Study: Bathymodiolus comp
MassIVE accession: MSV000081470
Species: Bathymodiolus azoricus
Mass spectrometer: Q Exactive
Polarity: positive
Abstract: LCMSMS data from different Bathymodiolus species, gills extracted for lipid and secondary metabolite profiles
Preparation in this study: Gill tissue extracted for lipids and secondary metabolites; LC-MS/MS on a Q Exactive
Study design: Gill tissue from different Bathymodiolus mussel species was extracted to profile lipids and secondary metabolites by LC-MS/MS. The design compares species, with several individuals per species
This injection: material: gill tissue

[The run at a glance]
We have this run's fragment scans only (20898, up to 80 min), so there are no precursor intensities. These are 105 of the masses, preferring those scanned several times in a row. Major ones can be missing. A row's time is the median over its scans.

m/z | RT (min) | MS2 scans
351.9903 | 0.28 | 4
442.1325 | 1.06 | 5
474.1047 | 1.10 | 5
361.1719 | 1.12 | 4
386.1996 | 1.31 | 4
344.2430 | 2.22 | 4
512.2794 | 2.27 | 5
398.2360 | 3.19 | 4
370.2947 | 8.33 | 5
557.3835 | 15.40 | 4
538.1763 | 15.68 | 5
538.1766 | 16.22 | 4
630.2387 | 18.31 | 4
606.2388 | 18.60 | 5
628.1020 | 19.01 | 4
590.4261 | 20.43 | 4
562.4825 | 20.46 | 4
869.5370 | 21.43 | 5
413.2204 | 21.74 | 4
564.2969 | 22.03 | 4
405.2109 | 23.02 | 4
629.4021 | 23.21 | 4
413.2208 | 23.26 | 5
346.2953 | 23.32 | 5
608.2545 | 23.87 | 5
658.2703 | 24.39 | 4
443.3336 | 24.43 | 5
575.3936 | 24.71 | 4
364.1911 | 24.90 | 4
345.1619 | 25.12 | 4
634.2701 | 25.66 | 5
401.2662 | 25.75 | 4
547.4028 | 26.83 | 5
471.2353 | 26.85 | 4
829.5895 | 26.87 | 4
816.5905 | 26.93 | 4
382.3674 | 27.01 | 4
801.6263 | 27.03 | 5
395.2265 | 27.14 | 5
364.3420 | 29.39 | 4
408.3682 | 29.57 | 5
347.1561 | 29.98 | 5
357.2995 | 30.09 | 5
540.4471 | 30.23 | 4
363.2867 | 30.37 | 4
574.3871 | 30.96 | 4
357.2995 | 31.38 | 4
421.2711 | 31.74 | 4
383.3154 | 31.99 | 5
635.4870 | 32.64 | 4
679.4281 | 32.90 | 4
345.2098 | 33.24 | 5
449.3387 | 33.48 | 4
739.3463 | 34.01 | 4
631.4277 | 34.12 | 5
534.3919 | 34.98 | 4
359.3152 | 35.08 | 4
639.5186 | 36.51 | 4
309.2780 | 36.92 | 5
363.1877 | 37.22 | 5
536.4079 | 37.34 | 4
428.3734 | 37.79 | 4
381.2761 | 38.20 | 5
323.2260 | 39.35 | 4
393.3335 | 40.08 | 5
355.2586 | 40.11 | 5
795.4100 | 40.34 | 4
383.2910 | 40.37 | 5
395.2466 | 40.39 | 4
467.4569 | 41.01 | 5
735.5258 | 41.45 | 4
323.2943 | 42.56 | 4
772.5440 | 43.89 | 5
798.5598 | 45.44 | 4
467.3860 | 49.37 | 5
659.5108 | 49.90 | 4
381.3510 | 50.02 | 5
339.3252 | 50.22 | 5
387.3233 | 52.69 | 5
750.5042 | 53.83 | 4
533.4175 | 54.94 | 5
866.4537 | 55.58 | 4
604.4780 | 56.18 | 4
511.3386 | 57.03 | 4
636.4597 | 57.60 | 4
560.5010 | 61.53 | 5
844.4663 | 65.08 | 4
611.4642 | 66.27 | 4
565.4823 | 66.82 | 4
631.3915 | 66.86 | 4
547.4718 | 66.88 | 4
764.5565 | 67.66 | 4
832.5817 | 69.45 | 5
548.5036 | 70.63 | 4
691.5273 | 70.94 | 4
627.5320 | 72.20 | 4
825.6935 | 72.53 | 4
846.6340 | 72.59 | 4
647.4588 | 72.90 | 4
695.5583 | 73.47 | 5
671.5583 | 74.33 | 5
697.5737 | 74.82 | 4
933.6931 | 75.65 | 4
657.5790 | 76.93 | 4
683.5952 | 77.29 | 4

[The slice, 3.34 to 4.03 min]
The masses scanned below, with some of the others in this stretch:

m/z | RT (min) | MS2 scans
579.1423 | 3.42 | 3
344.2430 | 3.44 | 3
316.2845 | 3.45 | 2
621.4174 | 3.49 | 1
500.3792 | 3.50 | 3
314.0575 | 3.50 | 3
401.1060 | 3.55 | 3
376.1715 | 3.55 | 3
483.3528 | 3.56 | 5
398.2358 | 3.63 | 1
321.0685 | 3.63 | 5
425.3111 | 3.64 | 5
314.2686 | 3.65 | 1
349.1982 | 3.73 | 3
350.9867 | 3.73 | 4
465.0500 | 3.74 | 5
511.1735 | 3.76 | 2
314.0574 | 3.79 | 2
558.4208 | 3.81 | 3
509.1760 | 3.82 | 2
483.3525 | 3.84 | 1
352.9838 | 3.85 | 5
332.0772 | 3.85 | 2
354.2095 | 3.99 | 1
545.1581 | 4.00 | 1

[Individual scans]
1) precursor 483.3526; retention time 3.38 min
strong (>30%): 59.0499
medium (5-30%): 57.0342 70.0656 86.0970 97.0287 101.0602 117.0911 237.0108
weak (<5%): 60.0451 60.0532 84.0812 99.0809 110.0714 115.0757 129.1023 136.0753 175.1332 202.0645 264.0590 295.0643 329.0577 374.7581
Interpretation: [M+H]+ of C24H50O9. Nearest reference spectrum PPG (8), CC(O)COC(C)COC(C)COC(C)COC(C)COC(C)COC(C)COC(C)CO; the fit is partial, so an isomer is as likely.
Assigned peaks: 175.1332 = C9H19O3+ | 117.0911 = C6H13O2+ | 115.0757 = C6H11O2+ | 99.0809 = C6H11O+ | 59.0499 = C3H7O+ | 57.0342 = C3H5O+

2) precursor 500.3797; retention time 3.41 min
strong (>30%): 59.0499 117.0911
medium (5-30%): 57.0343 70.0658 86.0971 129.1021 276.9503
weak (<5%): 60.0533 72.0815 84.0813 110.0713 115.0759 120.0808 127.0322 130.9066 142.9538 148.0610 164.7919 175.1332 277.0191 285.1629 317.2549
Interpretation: Tentatively PPG (8), CC(O)COC(C)COC(C)COC(C)COC(C)COC(C)COC(C)COC(C)CO (C24H50O9, [M+NH4]+). Confidence 0.69. Class: Organooxygen compounds.
Assigned peaks: 117.0911 = C6H13O2+ | 59.0499 = C3H7O+ | 57.0343 = C3H5O+
Candidates for C24H50O9 [M+NH4]+, with the chance of each: PPG (8), CC(O)COC(C)COC(C)COC(C)COC(C)COC(C)COC(C)COC(C)CO, p=69% | CC(O)COC(C)COC(C)COC(C)COCC(C)OCC(C)OCC(C)OCC(C)O, p=6% | none of these, p=25%

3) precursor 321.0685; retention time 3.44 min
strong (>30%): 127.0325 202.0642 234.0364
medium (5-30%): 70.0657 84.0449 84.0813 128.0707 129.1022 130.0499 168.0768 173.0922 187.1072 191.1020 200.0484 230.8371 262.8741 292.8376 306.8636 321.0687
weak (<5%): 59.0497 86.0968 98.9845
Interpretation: Likely formula C10H16N4O4S2 ([M+H]+, ion C10H17N4O4S2+). Confidence 0.92.
Assigned peaks: 321.0687 = precursor | 234.0364 = C7H12N3O2S2+ (loss of C3H5NO2) | 202.0642 = C7H12N3O2S+ (loss of C3H5NO2S) | 200.0484 = C7H10N3O2S+ (loss of C3H7NO2S) | 173.0922 = C7H13N2O3+ (loss of C3H4N2OS2) | 168.0768 = C7H10N3O2+ (loss of C3H7NO2S2) | 130.0499 = C5H8NO3+ (loss of C5H9N3OS2) | 129.1022 = C6H13N2O+ (loss of C4H4N2O3S2) | 128.0707 = C6H10NO2+ (loss of C4H7N3O2S2) | 127.0325 = C5H7N2S+ (loss of C5H10N2O4S) | 86.0968 = C5H12N+ | 84.0813 = C5H10N+ | 84.0449 = C4H6NO+ | 70.0657 = C4H8N+
Candidates for C10H16N4O4S2 [M+H]+, with the chance of each: Cn1cnc(SSCC(N)C(=O)O)c1CC(N)C(=O)O (in silico), p=10% | none of these, p=90%

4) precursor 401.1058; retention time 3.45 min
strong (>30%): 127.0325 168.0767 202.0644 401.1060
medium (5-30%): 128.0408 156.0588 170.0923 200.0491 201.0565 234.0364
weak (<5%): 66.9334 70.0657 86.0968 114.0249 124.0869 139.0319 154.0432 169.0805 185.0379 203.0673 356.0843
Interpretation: Likely formula C14H20N6O4S2 ([M+H]+, ion C14H21N6O4S2+). Confidence 0.95. Class: Carboxylic acids and derivatives.
Assigned peaks: 401.1060 = precursor | 234.0364 = C7H12N3O2S2+ (loss of C7H9N3O2) | 202.0644 = C7H12N3O2S+ (loss of C7H9N3O2S) | 200.0491 = C7H10N3O2S+ | 170.0923 = C7H12N3O2+ | 168.0767 = C7H10N3O2+ | 156.0588 = C6H10N3S+ | 127.0325 = C5H7N2S+
Candidates for C14H20N6O4S2 [M+H]+, with the chance of each: ovothiol A disulfide, Cn1cnc(SSc2ncn(C)c2CC(N)C(=O)O)c1CC(N)C(=O)O, p=44% | Cn1cnc(CC(N)C(=O)O)c1SSc1c(CC(N)C(=O)O)ncn1C, p=14% | none of these, p=42%

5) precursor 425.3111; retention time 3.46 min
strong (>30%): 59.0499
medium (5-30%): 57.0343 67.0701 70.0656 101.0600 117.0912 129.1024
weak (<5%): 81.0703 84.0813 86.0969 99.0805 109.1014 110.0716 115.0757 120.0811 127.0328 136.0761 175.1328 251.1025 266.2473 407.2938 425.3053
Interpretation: Tentative: PPG (7) (C21H44O8, [M+H]+), C(OC(C)COC(C)COC(C)CO)C(C)OCC(C)OCC(C)OCC(C)O, or a close isomer. Class: Organooxygen compounds.
Assigned peaks: 175.1328 = C9H19O3+ | 117.0912 = C6H13O2+ | 115.0757 = C6H11O2+ | 99.0805 = C6H11O+ | 59.0499 = C3H7O+ | 57.0343 = C3H5O+

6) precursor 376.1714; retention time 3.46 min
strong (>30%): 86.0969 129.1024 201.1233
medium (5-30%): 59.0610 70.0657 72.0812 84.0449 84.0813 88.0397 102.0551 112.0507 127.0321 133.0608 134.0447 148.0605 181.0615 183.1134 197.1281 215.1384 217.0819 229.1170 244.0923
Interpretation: Likely formula C15H25N3O8 ([M+H]+, ion C15H26N3O8+). Confidence 0.97.
Assigned peaks: 217.0819 = C8H13N2O5+ (loss of C7H13NO3) | 201.1233 = C9H17N2O3+ (loss of C6H9NO5) | 197.1281 = C10H17N2O2+ (loss of C5H9NO6) | 183.1134 = C9H15N2O2+ (loss of C6H11NO6) | 181.0615 = C8H9N2O3+ (loss of C7H17NO5) | 148.0605 = C5H10NO4+ | 134.0447 = C4H8NO4+ | 133.0608 = C4H9N2O3+ | 129.1024 = C6H13N2O+ | 112.0507 = C4H6N3O+ | 102.0551 = C4H8NO2+ | 88.0397 = C3H6NO2+ | 86.0969 = C5H12N+ | 84.0813 = C5H10N+ | 84.0449 = C4H6NO+ | 72.0812 = C4H10N+ | 70.0657 = C4H8N+ | 59.0610 = C2H7N2+

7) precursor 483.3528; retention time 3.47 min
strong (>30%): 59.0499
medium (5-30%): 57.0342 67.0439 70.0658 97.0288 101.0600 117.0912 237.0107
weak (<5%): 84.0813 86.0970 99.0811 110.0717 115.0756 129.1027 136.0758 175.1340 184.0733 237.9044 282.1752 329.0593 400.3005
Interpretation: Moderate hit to PPG (8), CC(O)COC(C)COC(C)COC(C)COC(C)COC(C)COC(C)COC(C)CO; C24H50O9 as [M+H]+. The formula is firmer than the structure. Belongs to Organic oxygen compounds / Organooxygen compounds.
Assigned peaks: 175.1340 = C9H19O3+ | 117.0912 = C6H13O2+ | 115.0756 = C6H11O2+ | 99.0811 = C6H11O+ | 59.0499 = C3H7O+ | 57.0342 = C3H5O+

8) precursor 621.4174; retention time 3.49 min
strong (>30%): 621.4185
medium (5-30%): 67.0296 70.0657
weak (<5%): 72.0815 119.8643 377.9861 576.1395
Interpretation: Small ions: 72.0815 C4H10N+, 70.0657 C4H8N+, 67.0296 C3H3N2+. Possible markers: 70.0657 (proline immonium). No formula scored well. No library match.

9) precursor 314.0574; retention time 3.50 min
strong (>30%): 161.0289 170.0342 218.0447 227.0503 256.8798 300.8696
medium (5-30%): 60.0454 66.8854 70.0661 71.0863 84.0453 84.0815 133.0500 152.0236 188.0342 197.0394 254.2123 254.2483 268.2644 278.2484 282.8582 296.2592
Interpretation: Small ions: 84.0815 C5H10N+, 84.0453 C4H6NO+, 71.0863 C5H11+. No formula scored well. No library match.

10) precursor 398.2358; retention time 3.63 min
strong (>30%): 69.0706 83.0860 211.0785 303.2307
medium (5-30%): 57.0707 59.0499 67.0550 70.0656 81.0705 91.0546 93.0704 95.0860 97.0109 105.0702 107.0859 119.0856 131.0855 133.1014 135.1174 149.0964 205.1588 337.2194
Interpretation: Ion formula probably C21H36NO4S+. Confidence 0.63.
Assigned peaks: 337.2194 = C20H33O2S+ (loss of CH3NO2) | 211.0785 = C11H15O2S+ (loss of C10H21NO2) | 205.1588 = C14H21O+ (loss of C7H15NO3S) | 149.0964 = C10H13O+ | 135.1174 = C10H15+ | 133.1014 = C10H13+ | 131.0855 = C10H11+ | 119.0856 = C9H11+ | 107.0859 = C8H11+ | 105.0702 = C8H9+ | 97.0109 = C5H5S+ | 95.0860 = C7H11+ | 93.0704 = C7H9+ | 91.0546 = C7H7+ | 83.0860 = C6H11+ | 81.0705 = C6H9+ | 70.0656 = C4H8N+ | 69.0706 = C5H9+ | 67.0550 = C5H7+ | 59.0499 = C3H7O+ | 57.0707 = C4H9+

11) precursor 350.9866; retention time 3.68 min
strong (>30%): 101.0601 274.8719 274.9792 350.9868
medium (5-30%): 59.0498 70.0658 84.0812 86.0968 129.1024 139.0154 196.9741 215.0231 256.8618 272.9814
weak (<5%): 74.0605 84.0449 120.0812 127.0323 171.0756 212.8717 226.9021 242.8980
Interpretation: Small ions: 129.1024 C6H13N2O+, 101.0601 C5H9O2+, 86.0968 C5H12N+, 84.0812 C5H10N+, 70.0658 C4H8N+, 59.0498 C3H7O+. No formula scored well. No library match.

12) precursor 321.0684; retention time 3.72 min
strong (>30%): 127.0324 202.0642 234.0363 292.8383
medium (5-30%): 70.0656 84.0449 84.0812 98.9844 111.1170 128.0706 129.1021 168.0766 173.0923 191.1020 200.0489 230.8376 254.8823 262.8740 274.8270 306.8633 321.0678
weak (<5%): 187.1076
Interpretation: Likely formula C10H16N4O4S2 ([M+H]+, ion C10H17N4O4S2+). Confidence 0.92. Class: Carboxylic acids and derivatives.
Assigned peaks: 321.0678 = precursor | 234.0363 = C7H12N3O2S2+ (loss of C3H5NO2) | 202.0642 = C7H12N3O2S+ (loss of C3H5NO2S) | 200.0489 = C7H10N3O2S+ (loss of C3H7NO2S) | 187.1076 = C8H15N2O3+ (loss of C2H2N2OS2) | 173.0923 = C7H13N2O3+ (loss of C3H4N2OS2) | 168.0766 = C7H10N3O2+ (loss of C3H7NO2S2) | 129.1021 = C6H13N2O+ (loss of C4H4N2O3S2) | 128.0706 = C6H10NO2+ (loss of C4H7N3O2S2) | 127.0324 = C5H7N2S+ (loss of C5H10N2O4S) | 111.1170 = C8H15+ | 84.0812 = C5H10N+ | 84.0449 = C4H6NO+ | 70.0656 = C4H8N+
Candidates for C10H16N4O4S2 [M+H]+, with the chance of each: Cn1cnc(SSCC(N)C(=O)O)c1CC(N)C(=O)O (in silico), p=10% | none of these, p=90%

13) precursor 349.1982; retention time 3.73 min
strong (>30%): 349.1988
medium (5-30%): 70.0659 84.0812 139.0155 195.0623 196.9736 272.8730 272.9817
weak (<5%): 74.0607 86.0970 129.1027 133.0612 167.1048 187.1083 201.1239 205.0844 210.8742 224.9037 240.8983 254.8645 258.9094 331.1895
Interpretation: Neutral losses: H2O to 331.1895. Small ions: 129.1027 C6H13N2O+, 86.0970 C5H12N+, 84.0812 C5H10N+, 74.0607 C3H8NO+, 70.0659 C4H8N+. Possible markers: 84.0812 (lysine or pipecolate immonium), 70.0659 (proline immonium). No formula scored well. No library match.

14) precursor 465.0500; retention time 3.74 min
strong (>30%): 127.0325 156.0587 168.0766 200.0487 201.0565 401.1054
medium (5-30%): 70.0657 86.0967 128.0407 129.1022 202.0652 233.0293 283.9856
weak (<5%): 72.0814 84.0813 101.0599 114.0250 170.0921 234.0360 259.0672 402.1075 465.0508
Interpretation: Small ions: 168.0766 C7H10N3O2+, 86.0967 C5H12N+, 70.0657 C4H8N+. Candidate ion formulas, none certain: C21H13N4O7S+ 0.10. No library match.

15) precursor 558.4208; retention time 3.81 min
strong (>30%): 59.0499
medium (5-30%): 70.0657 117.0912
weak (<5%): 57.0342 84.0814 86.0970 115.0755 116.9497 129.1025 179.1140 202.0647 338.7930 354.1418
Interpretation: PPG (9), CC(O)COC(C)COC(C)COC(C)COC(C)COC(C)COC(C)COC(C)COC(C)CO or a close isomer (C27H56O10, [M+NH4]+). Confidence 0.91. Class: Organooxygen compounds.
Assigned peaks: 117.0912 = C6H13O2+ | 59.0499 = C3H7O+
Candidates for C27H56O10 [M+NH4]+, with the chance of each: PPG (9), CC(O)COC(C)COC(C)COC(C)COC(C)COC(C)COC(C)COC(C)COC(C)CO, p=47% | none of these, p=53%

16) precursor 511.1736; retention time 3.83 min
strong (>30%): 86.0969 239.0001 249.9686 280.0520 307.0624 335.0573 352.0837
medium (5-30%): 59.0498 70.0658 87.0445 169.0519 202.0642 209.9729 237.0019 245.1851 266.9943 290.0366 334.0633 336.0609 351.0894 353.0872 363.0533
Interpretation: Small ions: 87.0445 C4H7O2+, 86.0969 C5H12N+, 70.0658 C4H8N+, 59.0498 C3H7O+. Possible markers: 86.0969 (leucine or isoleucine immonium). No formula scored well. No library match.

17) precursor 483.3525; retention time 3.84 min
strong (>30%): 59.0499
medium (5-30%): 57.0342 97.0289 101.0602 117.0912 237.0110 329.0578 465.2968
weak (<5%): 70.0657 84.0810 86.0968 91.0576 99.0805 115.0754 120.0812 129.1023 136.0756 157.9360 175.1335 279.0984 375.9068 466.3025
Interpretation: Tentative: PPG (8) (C24H50O9, [M+H]+), CC(O)COC(C)COC(C)COC(C)COC(C)COC(C)COC(C)COC(C)CO, or a close isomer.
Assigned peaks: 175.1335 = C9H19O3+ | 117.0912 = C6H13O2+ | 115.0754 = C6H11O2+ | 99.0805 = C6H11O+ | 59.0499 = C3H7O+ | 57.0342 = C3H5O+

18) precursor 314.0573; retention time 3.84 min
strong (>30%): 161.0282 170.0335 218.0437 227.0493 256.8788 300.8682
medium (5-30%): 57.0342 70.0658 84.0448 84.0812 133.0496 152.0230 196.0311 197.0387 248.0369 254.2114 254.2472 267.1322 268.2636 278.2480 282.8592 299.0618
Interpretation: Small ions: 84.0812 C5H10N+, 84.0448 C4H6NO+, 70.0658 C4H8N+, 57.0342 C3H5O+. No formula scored well. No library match.

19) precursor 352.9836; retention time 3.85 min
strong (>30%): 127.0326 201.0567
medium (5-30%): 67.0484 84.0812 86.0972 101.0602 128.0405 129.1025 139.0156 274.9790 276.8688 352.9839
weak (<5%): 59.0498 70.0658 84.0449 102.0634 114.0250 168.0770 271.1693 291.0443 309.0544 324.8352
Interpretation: Small ions: 129.1025 C6H13N2O+, 101.0602 C5H9O2+, 86.0972 C5H12N+, 84.0812 C5H10N+. No formula scored well. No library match.

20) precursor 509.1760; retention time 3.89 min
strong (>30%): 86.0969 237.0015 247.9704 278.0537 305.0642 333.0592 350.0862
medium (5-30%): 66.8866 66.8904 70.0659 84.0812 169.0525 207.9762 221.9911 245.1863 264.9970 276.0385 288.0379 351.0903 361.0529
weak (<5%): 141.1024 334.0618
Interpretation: Small ions: 86.0969 C5H12N+, 84.0812 C5H10N+, 70.0659 C4H8N+. Possible markers: 86.0969 (leucine or isoleucine immonium). No formula scored well. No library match.

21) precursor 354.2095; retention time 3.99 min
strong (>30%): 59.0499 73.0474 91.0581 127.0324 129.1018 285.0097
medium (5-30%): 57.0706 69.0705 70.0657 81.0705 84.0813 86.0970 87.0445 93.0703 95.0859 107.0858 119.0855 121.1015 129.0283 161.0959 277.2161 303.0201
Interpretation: Small ions: 121.1015 C9H13+, 119.0855 C9H11+, 107.0858 C8H11+, 95.0859 C7H11+, 93.0703 C7H9+, 87.0445 C4H7O2+, 86.0970 C5H12N+, 84.0813 C5H10N+, 81.0705 C6H9+, 70.0657 C4H8N+, 69.0705 C5H9+, 59.0499 C3H7O+, 57.0706 C4H9+. Possible markers: 86.0970 (leucine or isoleucine immonium), 84.0813 (lysine or pipecolate immonium), 70.0657 (proline immonium). No formula scored well. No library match.

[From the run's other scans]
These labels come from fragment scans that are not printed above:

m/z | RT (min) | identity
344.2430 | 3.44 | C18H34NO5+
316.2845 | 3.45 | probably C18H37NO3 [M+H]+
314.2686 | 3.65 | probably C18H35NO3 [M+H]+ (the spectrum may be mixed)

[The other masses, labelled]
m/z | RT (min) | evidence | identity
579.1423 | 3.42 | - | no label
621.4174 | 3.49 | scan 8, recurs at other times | no label (perhaps background, or a peak's tail)
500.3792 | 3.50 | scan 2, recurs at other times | tentatively PPG (8), C24H50O9 [M+NH4]+, usually a lab contaminant (perhaps background, or a peak's tail)
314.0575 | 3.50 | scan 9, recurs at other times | no label (perhaps background, or a peak's tail)
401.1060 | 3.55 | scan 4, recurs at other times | probably C14H20N6O4S2 [M+H]+ (perhaps background, or a peak's tail)
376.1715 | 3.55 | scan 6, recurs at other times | probably C15H25N3O8 [M+H]+ (perhaps background, or a peak's tail)
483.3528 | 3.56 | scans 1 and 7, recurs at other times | tentatively PPG (8) or an isomer, C24H50O9 [M+H]+, usually a lab contaminant (perhaps background, or a peak's tail)
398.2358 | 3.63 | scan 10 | tentatively C21H36NO4S+
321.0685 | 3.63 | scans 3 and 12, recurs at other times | probably C10H16N4O4S2 [M+H]+ (perhaps background, or a peak's tail)
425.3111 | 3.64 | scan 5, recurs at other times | tentatively PPG (7) or an isomer, C21H44O8 [M+H]+, usually a lab contaminant (perhaps background, or a peak's tail)
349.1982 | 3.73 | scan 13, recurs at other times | no label (perhaps background, or a peak's tail)
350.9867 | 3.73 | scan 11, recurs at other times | no label (perhaps background, or a peak's tail)
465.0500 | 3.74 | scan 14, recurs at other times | no label (perhaps background, or a peak's tail)
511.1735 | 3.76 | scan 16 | no label
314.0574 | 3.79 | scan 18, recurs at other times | no label (perhaps background, or a peak's tail)
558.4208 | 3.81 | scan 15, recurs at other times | PPG (9) or an isomer, C27H56O10 [M+NH4]+, usually a lab contaminant (perhaps background, or a peak's tail)
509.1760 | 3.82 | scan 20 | no label
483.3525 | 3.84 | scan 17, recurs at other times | tentatively PPG (8) or an isomer, C24H50O9 [M+H]+, usually a lab contaminant (perhaps background, or a peak's tail)
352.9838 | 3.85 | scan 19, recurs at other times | no label (perhaps background, or a peak's tail)
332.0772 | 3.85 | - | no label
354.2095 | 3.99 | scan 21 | no label
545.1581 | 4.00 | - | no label